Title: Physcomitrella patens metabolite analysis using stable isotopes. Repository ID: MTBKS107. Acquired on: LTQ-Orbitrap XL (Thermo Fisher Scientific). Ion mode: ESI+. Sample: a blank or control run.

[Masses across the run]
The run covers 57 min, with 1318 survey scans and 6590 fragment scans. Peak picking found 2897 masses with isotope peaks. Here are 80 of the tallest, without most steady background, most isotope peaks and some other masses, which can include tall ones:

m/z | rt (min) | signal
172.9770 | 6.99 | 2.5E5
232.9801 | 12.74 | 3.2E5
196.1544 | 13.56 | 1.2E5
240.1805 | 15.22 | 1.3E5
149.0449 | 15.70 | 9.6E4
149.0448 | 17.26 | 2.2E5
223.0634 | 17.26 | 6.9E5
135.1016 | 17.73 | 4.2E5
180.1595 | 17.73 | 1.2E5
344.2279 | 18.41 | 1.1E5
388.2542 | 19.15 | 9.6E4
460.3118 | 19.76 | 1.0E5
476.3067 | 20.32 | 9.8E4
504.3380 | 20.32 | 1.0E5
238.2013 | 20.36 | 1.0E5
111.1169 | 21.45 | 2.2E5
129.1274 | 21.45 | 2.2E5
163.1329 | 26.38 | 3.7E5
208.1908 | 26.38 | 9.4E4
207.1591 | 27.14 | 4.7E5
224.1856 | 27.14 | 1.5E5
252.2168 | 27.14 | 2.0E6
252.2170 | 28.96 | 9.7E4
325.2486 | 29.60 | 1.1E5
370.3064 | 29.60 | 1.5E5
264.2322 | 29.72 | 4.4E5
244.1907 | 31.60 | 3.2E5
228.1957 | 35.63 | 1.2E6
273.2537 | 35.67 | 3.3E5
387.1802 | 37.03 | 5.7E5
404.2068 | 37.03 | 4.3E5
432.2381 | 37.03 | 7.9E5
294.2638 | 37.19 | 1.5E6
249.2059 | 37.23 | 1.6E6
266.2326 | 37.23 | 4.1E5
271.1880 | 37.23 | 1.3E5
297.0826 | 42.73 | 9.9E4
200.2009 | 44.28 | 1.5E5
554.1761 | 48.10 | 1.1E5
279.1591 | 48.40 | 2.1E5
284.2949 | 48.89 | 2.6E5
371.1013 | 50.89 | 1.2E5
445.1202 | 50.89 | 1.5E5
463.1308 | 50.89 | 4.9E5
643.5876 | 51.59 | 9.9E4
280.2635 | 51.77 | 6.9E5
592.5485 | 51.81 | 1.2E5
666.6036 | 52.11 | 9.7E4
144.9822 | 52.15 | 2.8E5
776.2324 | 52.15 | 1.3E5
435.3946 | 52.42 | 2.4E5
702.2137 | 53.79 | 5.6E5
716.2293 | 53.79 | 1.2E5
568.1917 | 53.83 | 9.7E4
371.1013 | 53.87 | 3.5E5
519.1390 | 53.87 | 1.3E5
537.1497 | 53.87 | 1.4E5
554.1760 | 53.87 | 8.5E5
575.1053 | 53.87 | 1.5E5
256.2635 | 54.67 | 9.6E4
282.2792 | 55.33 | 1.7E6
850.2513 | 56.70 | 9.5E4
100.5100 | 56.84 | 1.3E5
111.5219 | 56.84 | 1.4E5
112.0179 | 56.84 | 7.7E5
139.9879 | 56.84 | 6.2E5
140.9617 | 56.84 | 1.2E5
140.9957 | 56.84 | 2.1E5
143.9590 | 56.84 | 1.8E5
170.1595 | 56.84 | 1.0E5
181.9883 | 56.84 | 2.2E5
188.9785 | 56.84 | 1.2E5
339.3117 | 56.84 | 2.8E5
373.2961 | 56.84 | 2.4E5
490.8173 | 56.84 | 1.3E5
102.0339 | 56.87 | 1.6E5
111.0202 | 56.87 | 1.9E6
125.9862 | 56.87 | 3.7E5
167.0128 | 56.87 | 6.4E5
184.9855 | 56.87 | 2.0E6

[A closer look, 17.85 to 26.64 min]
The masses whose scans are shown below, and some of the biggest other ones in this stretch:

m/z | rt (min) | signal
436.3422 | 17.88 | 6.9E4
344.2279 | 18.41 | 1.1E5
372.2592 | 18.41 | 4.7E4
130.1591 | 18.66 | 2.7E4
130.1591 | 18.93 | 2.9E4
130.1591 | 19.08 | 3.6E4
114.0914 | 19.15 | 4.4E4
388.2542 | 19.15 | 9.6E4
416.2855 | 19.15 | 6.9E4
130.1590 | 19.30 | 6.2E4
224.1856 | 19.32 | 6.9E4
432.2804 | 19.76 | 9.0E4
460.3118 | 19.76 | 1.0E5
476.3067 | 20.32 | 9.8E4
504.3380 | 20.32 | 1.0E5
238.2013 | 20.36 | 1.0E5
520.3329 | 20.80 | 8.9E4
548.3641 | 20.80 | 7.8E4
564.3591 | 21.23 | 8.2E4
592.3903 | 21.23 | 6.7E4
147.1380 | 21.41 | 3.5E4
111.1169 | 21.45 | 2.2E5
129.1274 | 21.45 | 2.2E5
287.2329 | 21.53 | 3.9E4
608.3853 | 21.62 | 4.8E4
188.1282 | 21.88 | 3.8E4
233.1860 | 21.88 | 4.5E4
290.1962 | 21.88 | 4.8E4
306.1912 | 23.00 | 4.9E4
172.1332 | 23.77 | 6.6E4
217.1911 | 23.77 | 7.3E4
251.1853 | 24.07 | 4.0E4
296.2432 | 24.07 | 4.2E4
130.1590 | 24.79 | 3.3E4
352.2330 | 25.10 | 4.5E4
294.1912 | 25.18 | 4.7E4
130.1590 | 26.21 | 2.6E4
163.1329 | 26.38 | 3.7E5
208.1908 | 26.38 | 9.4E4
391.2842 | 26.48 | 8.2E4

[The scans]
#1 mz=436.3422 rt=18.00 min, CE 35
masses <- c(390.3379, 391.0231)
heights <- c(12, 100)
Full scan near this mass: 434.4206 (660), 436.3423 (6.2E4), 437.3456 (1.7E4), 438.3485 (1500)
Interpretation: Neutral losses: CH2O2 to 390.3379. Tentative composition C26H46NO4+. Much of the strong signal is not assigned to this ion.

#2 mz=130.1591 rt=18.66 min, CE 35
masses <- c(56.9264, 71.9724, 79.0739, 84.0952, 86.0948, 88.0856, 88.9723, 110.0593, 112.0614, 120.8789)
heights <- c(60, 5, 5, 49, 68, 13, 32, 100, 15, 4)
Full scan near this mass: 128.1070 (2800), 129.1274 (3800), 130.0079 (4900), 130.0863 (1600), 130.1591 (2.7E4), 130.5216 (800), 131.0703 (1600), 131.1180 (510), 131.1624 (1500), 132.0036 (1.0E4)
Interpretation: Tentative composition C8H20N+. This scan alone may not settle the call. Much of the strong signal is not assigned to this ion.

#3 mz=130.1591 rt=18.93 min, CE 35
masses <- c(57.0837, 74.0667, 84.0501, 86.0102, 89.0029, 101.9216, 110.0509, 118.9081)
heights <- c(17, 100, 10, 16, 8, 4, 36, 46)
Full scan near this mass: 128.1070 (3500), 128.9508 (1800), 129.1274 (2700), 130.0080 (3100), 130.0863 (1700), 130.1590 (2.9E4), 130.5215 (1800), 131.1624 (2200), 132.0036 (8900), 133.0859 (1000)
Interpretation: Tentative composition C8H20N+. Much of the strong signal is not assigned to this ion.

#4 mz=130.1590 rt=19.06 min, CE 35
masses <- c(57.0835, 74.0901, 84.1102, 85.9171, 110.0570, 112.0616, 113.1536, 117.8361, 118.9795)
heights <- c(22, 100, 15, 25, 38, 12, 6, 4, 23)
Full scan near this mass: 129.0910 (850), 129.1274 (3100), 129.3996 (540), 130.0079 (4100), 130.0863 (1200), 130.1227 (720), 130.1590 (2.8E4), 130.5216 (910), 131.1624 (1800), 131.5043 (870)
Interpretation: Tentative composition C8H20N+. Much of the strong signal is not assigned to this ion.

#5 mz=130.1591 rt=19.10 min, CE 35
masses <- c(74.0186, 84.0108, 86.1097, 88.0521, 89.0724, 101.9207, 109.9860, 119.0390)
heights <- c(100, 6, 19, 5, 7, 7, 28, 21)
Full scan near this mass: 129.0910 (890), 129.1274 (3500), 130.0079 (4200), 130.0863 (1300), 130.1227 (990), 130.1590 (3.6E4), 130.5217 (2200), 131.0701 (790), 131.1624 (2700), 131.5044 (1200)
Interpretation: Tentative composition C8H20N+. This scan alone may not settle the call. Much of the strong signal is not assigned to this ion.

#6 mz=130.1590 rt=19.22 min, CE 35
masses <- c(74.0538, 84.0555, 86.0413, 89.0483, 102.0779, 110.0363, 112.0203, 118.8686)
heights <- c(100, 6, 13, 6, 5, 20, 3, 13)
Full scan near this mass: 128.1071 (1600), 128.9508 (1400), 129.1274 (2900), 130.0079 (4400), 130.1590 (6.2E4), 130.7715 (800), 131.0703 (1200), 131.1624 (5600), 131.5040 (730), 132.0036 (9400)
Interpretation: Tentative composition C8H20N+. Much of the strong signal is not assigned to this ion.

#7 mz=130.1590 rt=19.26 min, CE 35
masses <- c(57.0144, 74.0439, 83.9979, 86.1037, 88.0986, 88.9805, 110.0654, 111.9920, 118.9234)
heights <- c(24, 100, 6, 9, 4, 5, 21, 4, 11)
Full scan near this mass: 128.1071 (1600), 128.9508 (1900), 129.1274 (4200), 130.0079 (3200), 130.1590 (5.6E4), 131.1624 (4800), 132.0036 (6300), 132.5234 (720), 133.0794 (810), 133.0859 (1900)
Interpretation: Tentative composition C8H20N+. Much of the strong signal is not assigned to this ion.

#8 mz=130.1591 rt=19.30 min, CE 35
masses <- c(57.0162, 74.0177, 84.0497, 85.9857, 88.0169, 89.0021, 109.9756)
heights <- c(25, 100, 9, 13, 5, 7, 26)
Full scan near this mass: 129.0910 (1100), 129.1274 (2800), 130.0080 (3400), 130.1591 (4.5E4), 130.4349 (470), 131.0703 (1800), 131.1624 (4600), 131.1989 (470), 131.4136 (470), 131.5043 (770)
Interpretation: Tentative composition C8H20N+. Much of the strong signal is not assigned to this ion.

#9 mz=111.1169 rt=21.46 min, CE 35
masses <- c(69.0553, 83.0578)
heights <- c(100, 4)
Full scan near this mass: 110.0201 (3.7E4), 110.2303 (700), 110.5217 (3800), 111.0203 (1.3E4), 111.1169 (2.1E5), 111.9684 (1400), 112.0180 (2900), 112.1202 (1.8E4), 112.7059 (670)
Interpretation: Tentative composition C8H15+. Another ion of the same compound would help confirm this. Much of the strong signal is not assigned to this ion.

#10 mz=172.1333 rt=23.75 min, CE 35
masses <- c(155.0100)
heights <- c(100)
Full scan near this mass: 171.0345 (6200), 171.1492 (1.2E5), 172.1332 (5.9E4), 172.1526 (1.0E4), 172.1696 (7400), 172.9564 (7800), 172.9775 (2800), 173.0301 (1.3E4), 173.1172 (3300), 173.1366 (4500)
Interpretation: Tentative composition C9H18NO2+. Much of the strong signal is not assigned to this ion.

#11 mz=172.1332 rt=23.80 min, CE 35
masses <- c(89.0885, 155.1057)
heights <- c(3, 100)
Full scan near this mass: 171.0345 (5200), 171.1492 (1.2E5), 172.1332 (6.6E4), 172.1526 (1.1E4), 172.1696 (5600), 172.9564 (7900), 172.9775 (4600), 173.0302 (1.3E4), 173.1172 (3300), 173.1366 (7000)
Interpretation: Neutral losses: NH3 to 155.1057. Tentative composition C9H18NO2+. (p = 0.90)

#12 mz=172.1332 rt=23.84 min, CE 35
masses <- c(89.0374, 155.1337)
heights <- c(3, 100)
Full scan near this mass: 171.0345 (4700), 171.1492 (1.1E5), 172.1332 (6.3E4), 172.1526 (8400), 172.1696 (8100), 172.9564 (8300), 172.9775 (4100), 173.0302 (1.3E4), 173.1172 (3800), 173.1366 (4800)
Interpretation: Tentative composition C9H18NO2+. Much of the strong signal is not assigned to this ion.

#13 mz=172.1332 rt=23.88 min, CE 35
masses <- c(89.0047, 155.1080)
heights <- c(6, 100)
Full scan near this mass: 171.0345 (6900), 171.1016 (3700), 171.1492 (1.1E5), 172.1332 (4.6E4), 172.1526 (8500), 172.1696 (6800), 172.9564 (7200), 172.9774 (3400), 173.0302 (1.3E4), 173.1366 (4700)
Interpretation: Composition C9H18NO2+; not identified further. (p = 0.90)

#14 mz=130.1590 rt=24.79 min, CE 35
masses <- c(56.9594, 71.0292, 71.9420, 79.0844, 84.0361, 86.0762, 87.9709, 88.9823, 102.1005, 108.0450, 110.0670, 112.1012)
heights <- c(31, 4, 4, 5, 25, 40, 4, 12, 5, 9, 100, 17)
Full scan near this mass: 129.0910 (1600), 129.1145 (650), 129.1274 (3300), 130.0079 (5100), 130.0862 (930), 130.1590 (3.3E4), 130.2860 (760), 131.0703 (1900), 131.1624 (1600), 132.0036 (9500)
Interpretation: Tentative composition C8H20N+. Much of the strong signal is not assigned to this ion.

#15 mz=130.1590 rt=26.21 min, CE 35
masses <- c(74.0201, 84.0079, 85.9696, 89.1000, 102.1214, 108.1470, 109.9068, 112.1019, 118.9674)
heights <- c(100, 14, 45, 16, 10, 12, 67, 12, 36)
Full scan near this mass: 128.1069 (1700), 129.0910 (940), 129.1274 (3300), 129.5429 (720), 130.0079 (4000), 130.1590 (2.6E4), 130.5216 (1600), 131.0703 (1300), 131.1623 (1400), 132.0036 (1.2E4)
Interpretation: Tentative composition C8H20N+. Much of the strong signal is not assigned to this ion.

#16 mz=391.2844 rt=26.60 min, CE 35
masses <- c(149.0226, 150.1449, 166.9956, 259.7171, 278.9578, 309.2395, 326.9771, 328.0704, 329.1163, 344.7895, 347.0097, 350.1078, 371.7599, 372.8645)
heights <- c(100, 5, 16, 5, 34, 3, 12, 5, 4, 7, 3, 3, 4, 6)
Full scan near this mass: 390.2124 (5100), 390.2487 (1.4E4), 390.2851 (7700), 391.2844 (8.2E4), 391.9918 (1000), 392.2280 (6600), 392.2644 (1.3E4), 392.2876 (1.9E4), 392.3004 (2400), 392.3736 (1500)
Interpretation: Tentative composition C24H39O4+. (p = 0.66)

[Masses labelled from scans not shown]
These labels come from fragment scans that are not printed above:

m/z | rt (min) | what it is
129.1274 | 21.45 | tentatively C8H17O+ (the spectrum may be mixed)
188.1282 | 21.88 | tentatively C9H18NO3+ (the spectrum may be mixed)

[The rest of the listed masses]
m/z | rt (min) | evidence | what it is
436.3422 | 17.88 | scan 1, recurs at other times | tentatively C26H46NO4+ (the spectrum may be mixed) (perhaps background, or a peak's tail)
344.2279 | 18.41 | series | likely an ethoxylated polymer, one of a series 44.026 Da apart in neutral mass
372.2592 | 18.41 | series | likely an ethoxylated polymer, one of a series 44.026 Da apart in neutral mass
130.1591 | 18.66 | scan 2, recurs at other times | tentatively C8H20N+ (the spectrum may be mixed) (perhaps background, or a peak's tail)
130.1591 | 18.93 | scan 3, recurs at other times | tentatively C8H20N+ (the spectrum may be mixed) (perhaps background, or a peak's tail)
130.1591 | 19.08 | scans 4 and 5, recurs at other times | tentatively C8H20N+ (the spectrum may be mixed) (perhaps background, or a peak's tail)
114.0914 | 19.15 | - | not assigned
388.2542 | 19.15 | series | likely an ethoxylated polymer, one of a series 44.026 Da apart in neutral mass
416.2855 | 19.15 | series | likely an ethoxylated polymer, one of a series 44.026 Da apart in neutral mass
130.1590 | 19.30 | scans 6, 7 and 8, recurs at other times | tentatively C8H20N+ (the spectrum may be mixed) (perhaps background, or a peak's tail)
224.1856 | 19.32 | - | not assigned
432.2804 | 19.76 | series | likely an ethoxylated polymer, one of a series 44.026 Da apart in neutral mass
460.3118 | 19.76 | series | likely an ethoxylated polymer, one of a series 44.026 Da apart in neutral mass
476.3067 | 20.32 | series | likely an ethoxylated polymer, one of a series 44.026 Da apart in neutral mass
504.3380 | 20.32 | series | likely an ethoxylated polymer, one of a series 44.026 Da apart in neutral mass
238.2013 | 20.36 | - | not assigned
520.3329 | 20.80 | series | likely an ethoxylated polymer, one of a series 44.026 Da apart in neutral mass
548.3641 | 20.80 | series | likely an ethoxylated polymer, one of a series 44.026 Da apart in neutral mass
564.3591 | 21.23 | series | likely an ethoxylated polymer, one of a series 44.026 Da apart in neutral mass
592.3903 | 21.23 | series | likely an ethoxylated polymer, one of a series 44.026 Da apart in neutral mass
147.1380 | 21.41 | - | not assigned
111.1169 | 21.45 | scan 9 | tentatively C8H15+ (the spectrum may be mixed)
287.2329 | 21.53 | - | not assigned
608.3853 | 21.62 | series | likely an ethoxylated polymer, one of a series 44.026 Da apart in neutral mass
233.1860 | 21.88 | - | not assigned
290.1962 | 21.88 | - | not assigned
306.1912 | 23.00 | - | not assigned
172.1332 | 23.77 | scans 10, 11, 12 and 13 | tentatively C9H18NO2+ (the spectrum may be mixed)
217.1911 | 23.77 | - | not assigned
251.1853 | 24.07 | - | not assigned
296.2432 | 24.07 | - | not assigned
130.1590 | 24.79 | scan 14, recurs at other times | tentatively C8H20N+ (the spectrum may be mixed) (perhaps background, or a peak's tail)
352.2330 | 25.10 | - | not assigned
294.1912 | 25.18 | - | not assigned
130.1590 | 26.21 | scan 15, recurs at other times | tentatively C8H20N+ (the spectrum may be mixed) (perhaps background, or a peak's tail)
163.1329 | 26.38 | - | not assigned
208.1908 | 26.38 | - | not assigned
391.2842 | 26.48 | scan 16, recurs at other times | tentatively C24H39O4+ (perhaps background, or a peak's tail)